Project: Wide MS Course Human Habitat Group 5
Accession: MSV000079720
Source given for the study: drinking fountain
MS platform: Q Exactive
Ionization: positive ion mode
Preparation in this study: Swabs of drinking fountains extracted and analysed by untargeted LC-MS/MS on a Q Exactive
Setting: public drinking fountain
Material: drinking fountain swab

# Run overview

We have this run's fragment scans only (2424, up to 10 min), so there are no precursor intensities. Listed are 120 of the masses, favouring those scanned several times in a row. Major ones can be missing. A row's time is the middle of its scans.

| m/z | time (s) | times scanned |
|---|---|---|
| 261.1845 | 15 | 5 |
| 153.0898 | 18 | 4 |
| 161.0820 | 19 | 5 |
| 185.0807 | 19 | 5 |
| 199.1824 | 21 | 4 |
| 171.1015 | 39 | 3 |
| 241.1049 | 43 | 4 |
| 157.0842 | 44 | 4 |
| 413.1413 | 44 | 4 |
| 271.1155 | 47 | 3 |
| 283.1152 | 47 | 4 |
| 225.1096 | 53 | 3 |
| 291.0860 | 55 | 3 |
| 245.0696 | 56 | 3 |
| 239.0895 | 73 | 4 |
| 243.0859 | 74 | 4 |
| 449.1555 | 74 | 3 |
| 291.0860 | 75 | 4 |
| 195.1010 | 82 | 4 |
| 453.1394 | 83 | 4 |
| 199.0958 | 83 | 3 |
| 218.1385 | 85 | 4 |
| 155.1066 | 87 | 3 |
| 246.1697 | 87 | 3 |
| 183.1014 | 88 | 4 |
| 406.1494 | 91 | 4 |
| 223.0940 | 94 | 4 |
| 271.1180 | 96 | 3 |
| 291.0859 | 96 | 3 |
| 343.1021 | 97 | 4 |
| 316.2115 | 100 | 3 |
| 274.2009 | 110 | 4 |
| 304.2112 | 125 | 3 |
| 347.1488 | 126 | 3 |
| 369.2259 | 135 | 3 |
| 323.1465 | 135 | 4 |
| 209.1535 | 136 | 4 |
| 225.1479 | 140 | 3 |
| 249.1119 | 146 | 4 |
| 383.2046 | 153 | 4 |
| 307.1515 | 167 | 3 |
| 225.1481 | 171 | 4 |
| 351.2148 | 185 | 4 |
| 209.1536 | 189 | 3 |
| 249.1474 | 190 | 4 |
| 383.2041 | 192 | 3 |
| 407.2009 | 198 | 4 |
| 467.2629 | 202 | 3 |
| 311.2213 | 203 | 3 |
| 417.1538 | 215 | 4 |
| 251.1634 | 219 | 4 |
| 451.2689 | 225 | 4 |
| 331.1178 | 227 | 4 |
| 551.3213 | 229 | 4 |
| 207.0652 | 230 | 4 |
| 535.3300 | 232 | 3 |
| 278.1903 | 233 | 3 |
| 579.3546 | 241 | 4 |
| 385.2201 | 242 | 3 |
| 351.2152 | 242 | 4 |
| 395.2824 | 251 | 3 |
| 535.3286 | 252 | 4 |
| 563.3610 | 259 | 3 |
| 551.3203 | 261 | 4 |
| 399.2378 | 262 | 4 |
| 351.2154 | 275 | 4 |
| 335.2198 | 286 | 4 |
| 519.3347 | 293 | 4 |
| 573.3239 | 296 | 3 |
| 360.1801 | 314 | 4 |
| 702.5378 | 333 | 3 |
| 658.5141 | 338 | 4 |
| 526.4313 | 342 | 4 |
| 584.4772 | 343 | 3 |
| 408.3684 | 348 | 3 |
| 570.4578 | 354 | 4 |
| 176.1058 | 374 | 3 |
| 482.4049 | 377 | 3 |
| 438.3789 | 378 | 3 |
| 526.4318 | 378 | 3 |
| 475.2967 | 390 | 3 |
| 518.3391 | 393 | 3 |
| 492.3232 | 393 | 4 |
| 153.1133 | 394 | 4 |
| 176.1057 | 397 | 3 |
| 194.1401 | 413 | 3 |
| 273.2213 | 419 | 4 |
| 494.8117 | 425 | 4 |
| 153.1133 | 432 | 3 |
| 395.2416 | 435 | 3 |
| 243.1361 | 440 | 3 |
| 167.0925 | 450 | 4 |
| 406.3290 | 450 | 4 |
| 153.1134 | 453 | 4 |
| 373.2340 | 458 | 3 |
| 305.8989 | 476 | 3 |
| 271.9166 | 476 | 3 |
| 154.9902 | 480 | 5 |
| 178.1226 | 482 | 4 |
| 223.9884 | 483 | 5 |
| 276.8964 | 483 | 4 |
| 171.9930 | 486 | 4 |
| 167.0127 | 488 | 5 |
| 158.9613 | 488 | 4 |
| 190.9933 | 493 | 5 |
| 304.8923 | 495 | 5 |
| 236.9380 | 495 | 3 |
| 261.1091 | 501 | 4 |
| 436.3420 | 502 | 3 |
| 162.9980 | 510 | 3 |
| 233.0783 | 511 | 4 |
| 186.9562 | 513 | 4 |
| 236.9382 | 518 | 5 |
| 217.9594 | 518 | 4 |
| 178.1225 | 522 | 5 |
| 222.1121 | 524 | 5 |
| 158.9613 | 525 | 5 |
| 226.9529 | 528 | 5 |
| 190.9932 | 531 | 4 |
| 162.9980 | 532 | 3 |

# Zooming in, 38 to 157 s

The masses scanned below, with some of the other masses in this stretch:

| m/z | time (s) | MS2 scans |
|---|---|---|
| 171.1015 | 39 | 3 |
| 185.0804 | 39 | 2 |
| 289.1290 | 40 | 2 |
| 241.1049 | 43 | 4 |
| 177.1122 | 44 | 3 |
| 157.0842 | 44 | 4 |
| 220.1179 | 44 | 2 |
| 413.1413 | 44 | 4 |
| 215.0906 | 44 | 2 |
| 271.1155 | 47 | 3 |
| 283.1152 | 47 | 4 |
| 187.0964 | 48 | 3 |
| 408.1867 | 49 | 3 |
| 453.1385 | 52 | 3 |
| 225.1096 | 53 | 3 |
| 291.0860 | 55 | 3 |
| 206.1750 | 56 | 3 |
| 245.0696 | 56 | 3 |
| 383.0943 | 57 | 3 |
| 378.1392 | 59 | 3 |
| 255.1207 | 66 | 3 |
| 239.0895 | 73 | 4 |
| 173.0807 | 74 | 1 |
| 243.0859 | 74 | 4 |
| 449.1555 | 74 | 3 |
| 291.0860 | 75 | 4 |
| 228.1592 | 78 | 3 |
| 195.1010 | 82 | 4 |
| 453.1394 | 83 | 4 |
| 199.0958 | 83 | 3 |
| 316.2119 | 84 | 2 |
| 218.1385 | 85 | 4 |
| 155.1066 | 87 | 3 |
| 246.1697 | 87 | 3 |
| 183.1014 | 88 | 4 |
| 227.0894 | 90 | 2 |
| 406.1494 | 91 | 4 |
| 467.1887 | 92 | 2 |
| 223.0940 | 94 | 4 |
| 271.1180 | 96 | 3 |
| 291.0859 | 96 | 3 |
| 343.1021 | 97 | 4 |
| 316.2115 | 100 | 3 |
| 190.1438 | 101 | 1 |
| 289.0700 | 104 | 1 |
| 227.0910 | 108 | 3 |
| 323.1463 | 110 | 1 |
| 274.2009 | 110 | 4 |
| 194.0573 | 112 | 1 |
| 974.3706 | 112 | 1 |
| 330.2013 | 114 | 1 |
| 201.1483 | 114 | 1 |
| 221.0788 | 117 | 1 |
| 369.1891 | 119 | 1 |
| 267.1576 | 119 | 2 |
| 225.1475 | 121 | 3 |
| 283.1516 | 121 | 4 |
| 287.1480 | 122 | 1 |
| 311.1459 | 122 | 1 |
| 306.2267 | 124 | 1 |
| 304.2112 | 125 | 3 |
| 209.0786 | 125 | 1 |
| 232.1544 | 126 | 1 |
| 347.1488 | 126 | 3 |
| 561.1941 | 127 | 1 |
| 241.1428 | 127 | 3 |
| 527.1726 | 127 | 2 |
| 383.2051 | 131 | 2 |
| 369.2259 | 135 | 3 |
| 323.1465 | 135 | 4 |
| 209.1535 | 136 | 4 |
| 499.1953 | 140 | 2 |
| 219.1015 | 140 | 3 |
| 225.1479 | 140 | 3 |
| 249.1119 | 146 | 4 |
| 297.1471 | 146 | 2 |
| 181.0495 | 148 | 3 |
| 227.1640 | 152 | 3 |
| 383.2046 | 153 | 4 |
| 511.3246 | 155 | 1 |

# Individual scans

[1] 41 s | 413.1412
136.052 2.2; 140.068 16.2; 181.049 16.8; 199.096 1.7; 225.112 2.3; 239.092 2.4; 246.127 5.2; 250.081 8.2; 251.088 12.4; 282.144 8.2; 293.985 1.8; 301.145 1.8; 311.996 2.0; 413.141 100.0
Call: C17H26NaO10+; most likely C17H26O10 as [M+Na]+. No structure assigned. Confidence 0.93.
Possible structures for C17H26O10 [M+Na]+ (probability):
- COc1cc(CC(O)CO)cc(OC)c1OC1OC(CO)C(O)C(O)C1O (50%)
- none of these (50%)
Peak formulas, by exact mass:
- 413.141 C17H26NaO10+ (precursor)
- 251.088 C11H16NaO5+ (C6H10O5 lost)
- 250.081 C11H15NaO5+•
- 239.092 C12H15O5+ (C5H11NaO5 lost)
- 225.112 C12H17O4+ (C5H9NaO6 lost)
- 199.096 C10H15O4+
- 181.049 C9H9O4+
- 136.052 C8H8O2+•

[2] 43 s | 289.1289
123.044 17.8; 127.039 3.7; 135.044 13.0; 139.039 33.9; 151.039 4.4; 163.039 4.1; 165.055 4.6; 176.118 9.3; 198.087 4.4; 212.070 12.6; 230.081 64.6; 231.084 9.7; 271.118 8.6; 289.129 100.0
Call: C14H17N4O3+; most likely C14H16N4O3 as [M+H]+. No structure assigned. Confidence 0.77.
Peak formulas, by exact mass:
- 289.129 C14H17N4O3+ (precursor)
- 271.118 C14H15N4O2+ (H2O lost)
- 230.081 C13H12NO3+ (CH5N3 lost)
- 212.070 C13H10NO2+ (CH7N3O lost)
- 198.087 C8H12N3O3+ (C6H5N lost)
- 176.118 C10H14N3+ (C4H3NO3 lost)
- 165.055 C9H9O3+ (C5H8N4 lost)
- 163.039 C9H7O3+ (C5H10N4 lost)
- 151.039 C8H7O3+ (C6H10N4 lost)
- 139.039 C7H7O3+ (C7H10N4 lost)
- 135.044 C8H7O2+ (C6H10N4O lost)
- 127.039 C6H7O3+ (C8H10N4 lost)
- 123.044 C7H7O2+ (C7H10N4O lost)

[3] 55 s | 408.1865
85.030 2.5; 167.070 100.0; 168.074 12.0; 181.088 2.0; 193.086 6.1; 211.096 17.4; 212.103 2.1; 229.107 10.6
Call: This mass peaks at the same time as that of scan 1, and together they fit one molecule, C17H26O10, as [M+Na]+ there and [M+NH4]+ here. Tentatively COc1cc(CC(O)CO)cc(OC)c1OC1OC(CO)C(O)C(O)C1O or a related isomer (C17H26O10, [M+NH4]+). Confidence 0.53.
Peak formulas, by exact mass:
- 229.107 C11H17O5+ (C6H13NO5 lost)
- 211.096 C11H15O4+ (C6H15NO6 lost)
- 193.086 C11H13O3+
- 167.070 C9H11O3+

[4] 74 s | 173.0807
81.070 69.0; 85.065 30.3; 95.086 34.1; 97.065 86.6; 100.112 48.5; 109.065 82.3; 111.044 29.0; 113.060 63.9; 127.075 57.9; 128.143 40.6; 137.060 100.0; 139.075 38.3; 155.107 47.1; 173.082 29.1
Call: The ion is C8H13O4+. Confidence 1.00.
Peak formulas, by exact mass:
- 173.082 C8H13O4+ (precursor)
- 137.060 C8H9O2+ (2 H2O lost)
- 127.075 C7H11O2+ (CH2O2 lost)
- 113.060 C6H9O2+ (C2H4O2 lost)
- 111.044 C6H7O2+ (C2H6O2 lost)
- 109.065 C7H9O+ (CH2O2 + H2O lost)
- 97.065 C6H9O+ (C2H4O3 lost)
- 95.086 C7H11+ (CH2O4 lost)
- 85.065 C5H9O+ (C3H4O3 lost)
- 81.070 C6H9+ (C2H4O4 lost)

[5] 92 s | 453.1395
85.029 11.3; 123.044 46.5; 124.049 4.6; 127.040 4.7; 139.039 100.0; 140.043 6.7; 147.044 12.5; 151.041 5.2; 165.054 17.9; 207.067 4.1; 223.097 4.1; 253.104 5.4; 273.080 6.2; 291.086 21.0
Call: C21H25O11+; most likely C21H24O11 as [M+H]+. No structure assigned. Confidence 0.99. Likely class: Flavonoids.
Possible structures for C21H24O11 [M+H]+ (probability):
- Catechin 7-O-glucopyranoside, OCC1OC(Oc2cc(O)c3c(c2)OC(c2ccc(O)c(O)c2)C(O)C3)C(O)C(O)C1O (50%)
- Catechin-5-O-glucoside, OCC1OC(Oc2cc(O)cc3c2CC(O)C(c2ccc(O)c(O)c2)O3)C(O)C(O)C1O (17%)
- Catechin 4'-O-glucopyranoside, OCC1OC(Oc2ccc(C3Oc4cc(O)cc(O)c4CC3O)cc2O)C(O)C(O)C1O (7%)
- Catechin 3'-glucoside, OCC1OC(Oc2cc(C3Oc4cc(O)cc(O)c4CC3O)ccc2O)C(O)C(O)C1O (5%)
- none of these (21%)
Peak formulas, by exact mass:
- 291.086 C15H15O6+ (C6H10O5 lost)
- 273.080 C8H17O10+ (C13H8O lost)
- 223.097 C12H15O4+
- 165.054 C9H9O3+
- 147.044 C9H7O2+
- 139.039 C7H7O3+
- 123.044 C7H7O2+
- 85.029 C4H5O2+

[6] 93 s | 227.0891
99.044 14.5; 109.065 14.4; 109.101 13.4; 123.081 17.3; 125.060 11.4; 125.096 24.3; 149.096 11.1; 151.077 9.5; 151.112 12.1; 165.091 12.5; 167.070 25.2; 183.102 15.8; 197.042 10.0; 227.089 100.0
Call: C9H16NaO5+; most likely C9H16O5 as [M+Na]+. No structure assigned. This ion alone may not settle the call. Confidence 0.91.
Peak formulas, by exact mass:
- 227.089 C9H16NaO5+ (precursor)
- 197.042 C7H10NaO5+ (C2H6 lost)
- 167.070 C9H11O3+
- 125.060 C7H9O2+
- 109.101 C8H13+ (CH3NaO5 lost)
- 109.065 C7H9O+
- 99.044 C5H7O2+ (C4H9NaO3 lost)

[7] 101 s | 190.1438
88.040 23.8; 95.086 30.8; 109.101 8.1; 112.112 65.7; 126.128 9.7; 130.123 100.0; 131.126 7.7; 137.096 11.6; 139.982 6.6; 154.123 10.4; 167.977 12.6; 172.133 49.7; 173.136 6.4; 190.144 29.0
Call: C9H20NO3+; most likely C9H19NO3 as [M+H]+. No structure assigned. Confidence 1.00. Likely class: Carboxylic acids and derivatives.
Possible structures for C9H19NO3 [M+H]+ (probability):
- CCCCCC(O)C(N)CC(=O)O (in silico) (13%)
- none of these (87%)
Peak formulas, by exact mass:
- 190.144 C9H20NO3+ (precursor)
- 172.133 C9H18NO2+ (H2O lost)
- 154.123 C9H16NO+ (2 H2O lost)
- 137.096 C9H13O+ (2 H2O + NH3 lost)
- 130.123 C7H16NO+ (C2H4O2 lost)
- 126.128 C8H16N+ (CH2O2 + H2O lost)
- 112.112 C7H14N+ (C2H6O3 lost)
- 109.101 C8H13+
- 95.086 C7H11+
- 88.040 C3H6NO2+ (C6H14O lost)

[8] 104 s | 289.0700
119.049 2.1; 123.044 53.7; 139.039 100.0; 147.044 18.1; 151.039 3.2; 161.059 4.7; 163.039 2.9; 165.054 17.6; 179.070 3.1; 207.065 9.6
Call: The ion is C15H13O6+. Confidence 0.99. Likely class: Flavonoids.
Peak formulas, by exact mass:
- 207.065 C11H11O4+ (C4H2O2 lost)
- 165.054 C9H9O3+ (C6H4O3 lost)
- 161.059 C10H9O2+ (C5H4O4 lost)
- 147.044 C9H7O2+ (C6H6O4 lost)
- 139.039 C7H7O3+ (C8H6O3 lost)
- 123.044 C7H7O2+ (C8H6O4 lost)

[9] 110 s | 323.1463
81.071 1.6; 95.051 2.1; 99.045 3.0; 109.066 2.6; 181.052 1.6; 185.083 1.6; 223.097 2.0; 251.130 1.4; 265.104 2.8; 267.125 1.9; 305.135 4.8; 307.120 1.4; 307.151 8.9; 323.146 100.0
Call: Ion formula probably C15H24NaO6+.

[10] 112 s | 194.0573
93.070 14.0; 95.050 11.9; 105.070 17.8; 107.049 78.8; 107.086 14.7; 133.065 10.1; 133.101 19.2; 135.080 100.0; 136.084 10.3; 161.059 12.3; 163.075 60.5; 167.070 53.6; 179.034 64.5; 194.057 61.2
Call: Small ions: 95.050 C6H7O+.

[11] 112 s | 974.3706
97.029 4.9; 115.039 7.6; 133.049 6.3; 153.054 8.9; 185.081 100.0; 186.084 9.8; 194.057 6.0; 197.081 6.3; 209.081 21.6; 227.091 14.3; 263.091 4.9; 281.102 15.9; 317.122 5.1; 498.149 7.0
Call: Ion formula probably C40H64NO26+. Confidence 0.67.
Peak formulas, by exact mass:
- 498.149 C36H20NO2+
- 317.122 C14H21O8+
- 281.102 C14H17O6+
- 263.091 C14H15O5+
- 227.091 C11H15O5+
- 209.081 C11H13O4+
- 197.081 C10H13O4+
- 185.081 C9H13O4+
- 153.054 C8H9O3+
- 133.049 C5H9O4+
- 115.039 C5H7O3+
- 97.029 C5H5O2+

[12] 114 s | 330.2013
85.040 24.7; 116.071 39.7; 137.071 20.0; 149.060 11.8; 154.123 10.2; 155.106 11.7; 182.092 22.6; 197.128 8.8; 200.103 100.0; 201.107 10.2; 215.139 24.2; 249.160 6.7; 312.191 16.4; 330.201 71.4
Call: Neutral losses: H2O to 312.191. Tentative formulas, best first: C15H28N3O5+ 0.86. The first would be C15H27N3O5 as [M+H]+. If C15H28N3O5+: fragment formulas: 312.191 C15H26N3O4+, 249.160 C14H21N2O2+, 215.139 C10H19N2O3+, 200.103 C8H14N3O3+, 197.128 C10H17N2O2+, 182.092 C8H12N3O2+, 155.106 C9H15O2+, 154.123 C9H16NO+, 149.060 C9H9O2+, 137.071 C7H9N2O+, 116.071 C5H10NO2+, 85.040 C3H5N2O+.

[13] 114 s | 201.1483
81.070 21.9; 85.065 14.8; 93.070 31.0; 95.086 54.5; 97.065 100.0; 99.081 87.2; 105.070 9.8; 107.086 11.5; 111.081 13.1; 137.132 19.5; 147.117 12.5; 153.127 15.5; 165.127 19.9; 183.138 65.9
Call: Level 3: related to the [M+H-H2O]+ ion of 3-hydroxylauric acid, CCCCCCCCCC(O)CC(=O)O, with +O -CH2 (+1.9793 Da). That gives C11H21O3+. The link is tentative.
Peak formulas, by exact mass:
- 183.138 C11H19O2+ (H2O lost)
- 165.127 C11H17O+ (2 H2O lost)
- 137.132 C10H17+ (CH2O2 + H2O lost)
- 111.081 C7H11O+ (C4H10O2 lost)
- 107.086 C8H11+
- 99.081 C6H11O+ (C5H10O2 lost)
- 97.065 C6H9O+ (C5H12O2 lost)
- 95.086 C7H11+ (C4H10O3 lost)
- 93.070 C7H9+
- 85.065 C5H9O+ (C6H12O2 lost)
- 81.070 C6H9+ (C5H12O3 lost)

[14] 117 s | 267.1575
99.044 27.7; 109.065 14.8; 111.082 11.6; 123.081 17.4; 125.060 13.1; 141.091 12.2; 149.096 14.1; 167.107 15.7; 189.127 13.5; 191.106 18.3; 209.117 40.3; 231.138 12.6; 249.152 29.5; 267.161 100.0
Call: C15H23O4+; most likely C15H22O4 as [M+H]+. No structure assigned. Confidence 0.80.
Peak formulas, by exact mass:
- 267.161 C15H23O4+ (precursor)
- 231.138 C15H19O2+ (2 H2O lost)
- 209.117 C12H17O3+ (C3H6O lost)
- 191.106 C12H15O2+ (C3H8O2 lost)
- 189.127 C13H17O+ (C2H6O3 lost)
- 167.107 C10H15O2+ (C5H8O2 lost)
- 141.091 C8H13O2+ (C7H10O2 lost)
- 125.060 C7H9O2+ (C8H14O2 lost)
- 109.065 C7H9O+ (C8H14O3 lost)
- 99.044 C5H7O2+ (C10H16O2 lost)

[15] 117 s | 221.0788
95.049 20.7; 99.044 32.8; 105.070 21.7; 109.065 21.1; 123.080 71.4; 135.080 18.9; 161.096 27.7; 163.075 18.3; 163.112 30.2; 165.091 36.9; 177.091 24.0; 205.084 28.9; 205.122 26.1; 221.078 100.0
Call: C10H14NaO4+; most likely C10H14O4 as [M+Na]+. No structure assigned. Confidence 0.80.
Possible structures for C10H14O4 [M+Na]+ (probability):
- Guaifenesin, COc1ccccc1OCC(O)CO (8%)
- Stagonolide d, CC1OC(=O)CCC(O)C=CC2OC12 (5%)
- none of these (87%)
Peak formulas, by exact mass:
- 221.078 C10H14NaO4+ (precursor)
- 163.075 C10H11O2+
- 109.065 C7H9O+ (C3H5NaO3 lost)
- 105.070 C8H9+ (C2H5NaO4 lost)
- 99.044 C5H7O2+ (C5H7NaO2 lost)
- 95.049 C6H7O+ (C4H7NaO3 lost)

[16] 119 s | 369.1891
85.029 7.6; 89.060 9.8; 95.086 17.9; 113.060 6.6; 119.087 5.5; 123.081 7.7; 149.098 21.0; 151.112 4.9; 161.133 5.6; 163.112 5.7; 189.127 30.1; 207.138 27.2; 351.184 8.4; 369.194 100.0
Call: Neutral losses: C6H10O5 to 207.138, C6H12O6 to 189.127. Small ions: 161.133 C12H17+, 95.086 C7H11+, 89.060 C4H9O2+, 85.029 C4H5O2+. Commonly read as 89.060 (polyethylene glycol unit), though other structures fit.

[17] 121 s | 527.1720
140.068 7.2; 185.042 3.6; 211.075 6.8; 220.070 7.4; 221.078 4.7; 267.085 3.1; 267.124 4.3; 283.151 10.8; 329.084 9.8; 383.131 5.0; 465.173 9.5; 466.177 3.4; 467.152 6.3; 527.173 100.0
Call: C22H32NaO13+; most likely C22H32O13 as [M+Na]+. No structure assigned. Confidence 0.78.
Possible structures for C22H32O13 [M+Na]+ (probability):
- COc1cc(CC(O)CO)ccc1OC1OC(COC(=O)CC(C)(O)CC(=O)O)C(O)C(O)C1O (in silico) (10%)
- none of these (90%)
Peak formulas, by exact mass:
- 527.173 C22H32NaO13+ (precursor)
- 467.152 C20H28NaO11+ (C2H4O2 lost)
- 465.173 C21H30NaO10+ (CH2O3 lost)
- 383.131 C16H24NaO9+ (C6H8O4 lost)
- 329.084 C12H18NaO9+ (C10H14O4 lost)
- 283.151 C13H24NaO5+
- 267.124 C14H19O5+
- 221.078 C10H14NaO4+
- 220.070 C10H13NaO4+•
- 211.075 C14H11O2+
- 185.042 C6H10NaO5+

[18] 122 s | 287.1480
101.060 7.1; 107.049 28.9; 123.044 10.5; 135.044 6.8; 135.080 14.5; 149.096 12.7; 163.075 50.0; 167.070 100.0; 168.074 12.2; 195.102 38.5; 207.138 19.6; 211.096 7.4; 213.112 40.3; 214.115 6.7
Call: C14H23O6+; most likely C14H22O6 as [M+H]+. No structure assigned. Confidence 0.88.
Possible structures for C14H22O6 [M+H]+ (probability):
- COc1cc(CCCO)cc(OC)c1OC(CO)CO (14%)
- none of these (86%)
Peak formulas, by exact mass:
- 213.112 C11H17O4+ (C3H6O2 lost)
- 211.096 C11H15O4+ (C3H8O2 lost)
- 207.138 C13H19O2+ (CH4O4 lost)
- 195.102 C11H15O3+ (C3H8O3 lost)
- 167.070 C9H11O3+ (C5H12O3 lost)
- 135.044 C8H7O2+
- 123.044 C7H7O2+ (C7H16O4 lost)
- 107.049 C7H7O+ (C7H16O5 lost)
- 101.060 C5H9O2+ (C9H14O4 lost)

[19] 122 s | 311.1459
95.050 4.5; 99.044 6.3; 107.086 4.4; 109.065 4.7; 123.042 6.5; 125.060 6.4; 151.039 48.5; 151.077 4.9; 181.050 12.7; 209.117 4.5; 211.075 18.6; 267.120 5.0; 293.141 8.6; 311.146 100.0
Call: Small ions: 109.065 C7H9O+, 107.086 C8H11+, 99.044 C5H7O2+, 95.050 C6H7O+.

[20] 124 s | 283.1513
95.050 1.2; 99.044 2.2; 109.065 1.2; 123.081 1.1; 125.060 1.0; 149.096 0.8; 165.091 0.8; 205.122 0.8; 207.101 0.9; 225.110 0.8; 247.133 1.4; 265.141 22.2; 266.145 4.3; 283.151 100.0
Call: C13H24NaO5+; most likely C13H24O5 as [M+Na]+. No structure assigned. Confidence 0.77.
Peak formulas, by exact mass:
- 283.151 C13H24NaO5+ (precursor)
- 265.141 C13H22NaO4+ (H2O lost)
- 125.060 C7H9O2+
- 109.065 C7H9O+
- 99.044 C5H7O2+ (C8H17NaO3 lost)
- 95.050 C6H7O+

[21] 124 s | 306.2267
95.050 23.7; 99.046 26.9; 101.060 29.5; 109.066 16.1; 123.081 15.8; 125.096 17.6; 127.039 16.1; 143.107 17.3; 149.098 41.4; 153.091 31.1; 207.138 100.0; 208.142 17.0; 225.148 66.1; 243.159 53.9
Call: C15H32NO5+; most likely C15H28O5 as [M+NH4]+. No structure assigned. Confidence 0.85.
Peak formulas, by exact mass:
- 243.159 C13H23O4+
- 225.148 C13H21O3+
- 207.138 C13H19O2+
- 143.107 C8H15O2+ (C7H17NO3 lost)
- 127.039 C6H7O3+
- 101.060 C5H9O2+
- 95.050 C6H7O+

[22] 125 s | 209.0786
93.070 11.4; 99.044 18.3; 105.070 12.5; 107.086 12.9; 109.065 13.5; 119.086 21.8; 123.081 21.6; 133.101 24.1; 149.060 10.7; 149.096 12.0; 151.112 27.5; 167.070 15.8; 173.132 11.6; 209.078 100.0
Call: C9H14NaO4+; most likely C9H14O4 as [M+Na]+. No structure assigned. This ion alone may not settle the call. Confidence 0.80.
Peak formulas, by exact mass:
- 209.078 C9H14NaO4+ (precursor)
- 167.070 C9H11O3+
- 149.060 C9H9O2+
- 109.065 C7H9O+ (C2H5NaO3 lost)
- 107.086 C8H11+ (CH3NaO4 lost)
- 105.070 C8H9+
- 99.044 C5H7O2+ (C4H7NaO2 lost)
- 93.070 C7H9+ (C2H5NaO4 lost)

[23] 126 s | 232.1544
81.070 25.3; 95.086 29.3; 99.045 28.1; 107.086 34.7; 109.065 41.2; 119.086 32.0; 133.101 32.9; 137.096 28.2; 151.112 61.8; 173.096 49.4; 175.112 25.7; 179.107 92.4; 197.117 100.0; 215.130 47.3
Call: The ion is C11H22NO4+.

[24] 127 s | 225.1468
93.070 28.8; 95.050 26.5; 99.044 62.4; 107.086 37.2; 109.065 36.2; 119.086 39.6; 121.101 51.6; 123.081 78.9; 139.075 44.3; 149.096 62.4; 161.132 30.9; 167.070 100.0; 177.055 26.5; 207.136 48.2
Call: C13H21O3+; most likely C13H20O3 as [M+H]+. No structure assigned. Confidence 0.74.
Peak formulas, by exact mass:
- 167.070 C9H11O3+ (C4H10 lost)
- 161.132 C12H17+ (CH2O2 + H2O lost)
- 139.075 C8H11O2+ (C5H10O lost)
- 119.086 C9H11+ (C4H10O3 lost)
- 109.065 C7H9O+ (C6H12O2 lost)
- 107.086 C8H11+ (C5H10O3 lost)
- 99.044 C5H7O2+ (C8H14O lost)
- 95.050 C6H7O+ (C7H14O2 lost)
- 93.070 C7H9+ (C6H12O3 lost)

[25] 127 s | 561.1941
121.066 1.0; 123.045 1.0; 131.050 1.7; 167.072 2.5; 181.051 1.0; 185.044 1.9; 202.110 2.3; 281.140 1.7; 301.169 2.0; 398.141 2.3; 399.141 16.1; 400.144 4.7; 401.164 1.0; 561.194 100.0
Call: C26H34NaO12+; most likely C26H34O12 as [M+Na]+. No structure assigned. A better scan would help confirm this. Confidence 0.88.
Peak formulas, by exact mass:
- 561.194 C26H34NaO12+ (precursor)
- 401.164 C15H29O12+ (C11H5Na lost)
- 399.141 C20H24NaO7+ (C6H10O5 lost)
- 281.140 C15H21O5+
- 185.044 C8H9O5+
- 131.050 C9H7O+
- 123.045 C7H7O2+

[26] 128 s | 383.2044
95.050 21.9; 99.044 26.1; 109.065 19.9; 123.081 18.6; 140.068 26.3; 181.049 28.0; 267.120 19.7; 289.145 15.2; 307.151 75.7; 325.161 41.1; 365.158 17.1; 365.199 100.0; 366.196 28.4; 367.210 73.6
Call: Small ions: 109.065 C7H9O+, 99.044 C5H7O2+, 95.050 C6H7O+.

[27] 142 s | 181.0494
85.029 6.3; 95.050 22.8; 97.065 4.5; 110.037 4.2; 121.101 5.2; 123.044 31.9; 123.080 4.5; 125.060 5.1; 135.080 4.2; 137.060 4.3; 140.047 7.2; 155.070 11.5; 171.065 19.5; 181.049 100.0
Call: The ion is C9H9O4+. Possibly formed in the source. Confidence 1.00.
Peak formulas, by exact mass:
- 181.049 C9H9O4+ (precursor)
- 140.047 C7H8O3+•
- 137.060 C8H9O2+ (CO2 lost)
- 125.060 C7H9O2+ (C2O2 lost)
- 123.044 C7H7O2+ (C2H2O2 lost)
- 110.037 C6H6O2+•
- 97.065 C6H9O+ (C3O3 lost)
- 95.050 C6H7O+ (C3H2O3 lost)
- 85.029 C4H5O2+ (C5H4O2 lost)

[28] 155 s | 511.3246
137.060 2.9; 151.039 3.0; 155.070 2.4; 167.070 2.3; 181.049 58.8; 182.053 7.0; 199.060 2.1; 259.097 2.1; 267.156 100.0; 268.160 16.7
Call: The ion is C26H48NaO8+. Confidence 0.98.
Peak formulas, by exact mass:
- 267.156 C13H24NaO4+
- 181.049 C9H9O4+

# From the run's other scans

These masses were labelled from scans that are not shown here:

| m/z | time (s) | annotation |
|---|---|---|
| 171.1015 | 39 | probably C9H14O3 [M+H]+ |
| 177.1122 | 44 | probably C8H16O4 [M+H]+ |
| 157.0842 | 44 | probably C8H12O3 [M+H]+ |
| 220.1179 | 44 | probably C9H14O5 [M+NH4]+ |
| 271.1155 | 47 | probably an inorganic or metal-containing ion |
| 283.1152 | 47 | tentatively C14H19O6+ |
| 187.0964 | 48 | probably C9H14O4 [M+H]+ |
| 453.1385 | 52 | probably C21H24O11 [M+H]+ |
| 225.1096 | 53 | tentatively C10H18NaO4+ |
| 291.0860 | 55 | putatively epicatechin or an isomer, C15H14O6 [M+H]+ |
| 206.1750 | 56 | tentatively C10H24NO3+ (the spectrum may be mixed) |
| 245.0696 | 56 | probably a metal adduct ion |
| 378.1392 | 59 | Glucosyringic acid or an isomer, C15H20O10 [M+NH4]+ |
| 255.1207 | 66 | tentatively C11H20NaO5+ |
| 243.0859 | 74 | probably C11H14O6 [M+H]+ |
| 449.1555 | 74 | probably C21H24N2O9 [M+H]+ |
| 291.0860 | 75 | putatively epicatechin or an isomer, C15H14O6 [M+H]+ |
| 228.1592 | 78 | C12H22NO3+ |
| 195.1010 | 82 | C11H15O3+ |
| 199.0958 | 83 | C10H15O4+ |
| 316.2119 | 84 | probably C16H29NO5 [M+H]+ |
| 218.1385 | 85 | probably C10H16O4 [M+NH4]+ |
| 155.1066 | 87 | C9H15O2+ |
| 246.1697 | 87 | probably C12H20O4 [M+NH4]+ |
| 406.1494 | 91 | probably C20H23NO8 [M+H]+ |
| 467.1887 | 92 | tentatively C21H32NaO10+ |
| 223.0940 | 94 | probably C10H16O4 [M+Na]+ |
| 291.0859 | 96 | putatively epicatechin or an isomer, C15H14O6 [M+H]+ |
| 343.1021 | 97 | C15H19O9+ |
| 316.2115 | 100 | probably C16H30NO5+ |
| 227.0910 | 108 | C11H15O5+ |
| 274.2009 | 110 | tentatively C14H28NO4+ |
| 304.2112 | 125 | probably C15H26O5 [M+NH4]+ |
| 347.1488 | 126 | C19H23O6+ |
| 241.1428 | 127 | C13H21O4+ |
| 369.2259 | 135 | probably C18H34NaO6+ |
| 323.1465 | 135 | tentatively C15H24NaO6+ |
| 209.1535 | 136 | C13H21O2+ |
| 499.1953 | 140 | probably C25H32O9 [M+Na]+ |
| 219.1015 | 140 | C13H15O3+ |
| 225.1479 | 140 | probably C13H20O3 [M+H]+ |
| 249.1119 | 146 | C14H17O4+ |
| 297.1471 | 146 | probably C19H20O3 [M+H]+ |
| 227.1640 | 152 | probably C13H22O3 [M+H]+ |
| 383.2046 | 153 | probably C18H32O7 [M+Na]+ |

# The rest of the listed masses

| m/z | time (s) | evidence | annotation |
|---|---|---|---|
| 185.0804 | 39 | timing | probably [M+H-H2O]+ of the molecule that gives 220.1179 (C9H14O5) |
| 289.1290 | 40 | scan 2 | probably C14H16N4O3 [M+H]+ |
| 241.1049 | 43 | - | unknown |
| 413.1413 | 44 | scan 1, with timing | probably [M+Na]+ of the molecule that gives 408.1867 (tentatively COc1cc(CC(O)CO)cc(OC)c1OC1OC(CO)C(O)C(O)C1O or an isomer) |
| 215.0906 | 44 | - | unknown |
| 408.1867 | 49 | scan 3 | tentatively COc1cc(CC(O)CO)cc(OC)c1OC1OC(CO)C(O)C(O)C1O or an isomer, C17H26O10 [M+NH4]+ |
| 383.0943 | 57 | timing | probably [M+Na]+ of the molecule that gives 378.1392 (Glucosyringic acid or an isomer) |
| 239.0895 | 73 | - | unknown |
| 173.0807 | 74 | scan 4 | C8H13O4+ |
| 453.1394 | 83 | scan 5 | probably C21H24O11 [M+H]+ |
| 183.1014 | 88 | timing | probably [M+H-H2O]+ of the molecule that gives 218.1385 (C10H16O4) |
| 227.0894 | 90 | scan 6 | probably C9H16O5 [M+Na]+ |
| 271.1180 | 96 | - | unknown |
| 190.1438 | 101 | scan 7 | probably C9H19NO3 [M+H]+ |
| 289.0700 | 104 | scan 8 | C15H13O6+ |
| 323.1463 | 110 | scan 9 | tentatively C15H24NaO6+ |
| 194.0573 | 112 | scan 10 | unknown |
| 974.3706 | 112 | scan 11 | tentatively C40H64NO26+ |
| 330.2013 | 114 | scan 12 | unknown |
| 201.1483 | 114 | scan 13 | C11H21O3+ |
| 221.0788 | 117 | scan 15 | probably C10H14O4 [M+Na]+ |
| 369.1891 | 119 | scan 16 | unknown |
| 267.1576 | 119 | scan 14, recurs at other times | probably C15H22O4 [M+H]+ (perhaps background, or a peak's tail) |
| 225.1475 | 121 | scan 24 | probably C13H20O3 [M+H]+ |
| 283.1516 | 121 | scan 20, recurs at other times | probably C13H24O5 [M+Na]+ (perhaps background, or a peak's tail) |
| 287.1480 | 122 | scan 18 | probably C14H22O6 [M+H]+ |
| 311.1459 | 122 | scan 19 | unknown |
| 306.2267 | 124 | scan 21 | probably C15H28O5 [M+NH4]+ |
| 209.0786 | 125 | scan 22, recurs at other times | probably C9H14O4 [M+Na]+ (perhaps background, or a peak's tail) |
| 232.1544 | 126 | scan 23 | probably C11H22NO4+ |
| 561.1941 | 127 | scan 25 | probably C26H34O12 [M+Na]+ |
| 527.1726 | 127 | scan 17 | probably C22H32O13 [M+Na]+ |
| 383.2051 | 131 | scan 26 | unknown |
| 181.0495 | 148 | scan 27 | C9H9O4+ |
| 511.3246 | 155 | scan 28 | C26H48NaO8+ |

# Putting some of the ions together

- At 44 s, 2 masses probably come from one molecule, C9H14O5: 220.1179 [M+NH4]+ and 185.0804 [M+H-H2O]+.
- At 49 s, 2 masses probably come from one molecule, tentatively COc1cc(CC(O)CO)cc(OC)c1OC1OC(CO)C(O)C(O)C1O or an isomer (C17H26O10): 408.1867 [M+NH4]+ and 413.1413 [M+Na]+.
- At 59 s, 2 masses probably come from one molecule, Glucosyringic acid or an isomer (C15H20O10): 378.1392 [M+NH4]+ and 383.0943 [M+Na]+.
- At 85 s, 2 masses probably come from one molecule, C10H16O4: 218.1385 [M+NH4]+ and 183.1014 [M+H-H2O]+.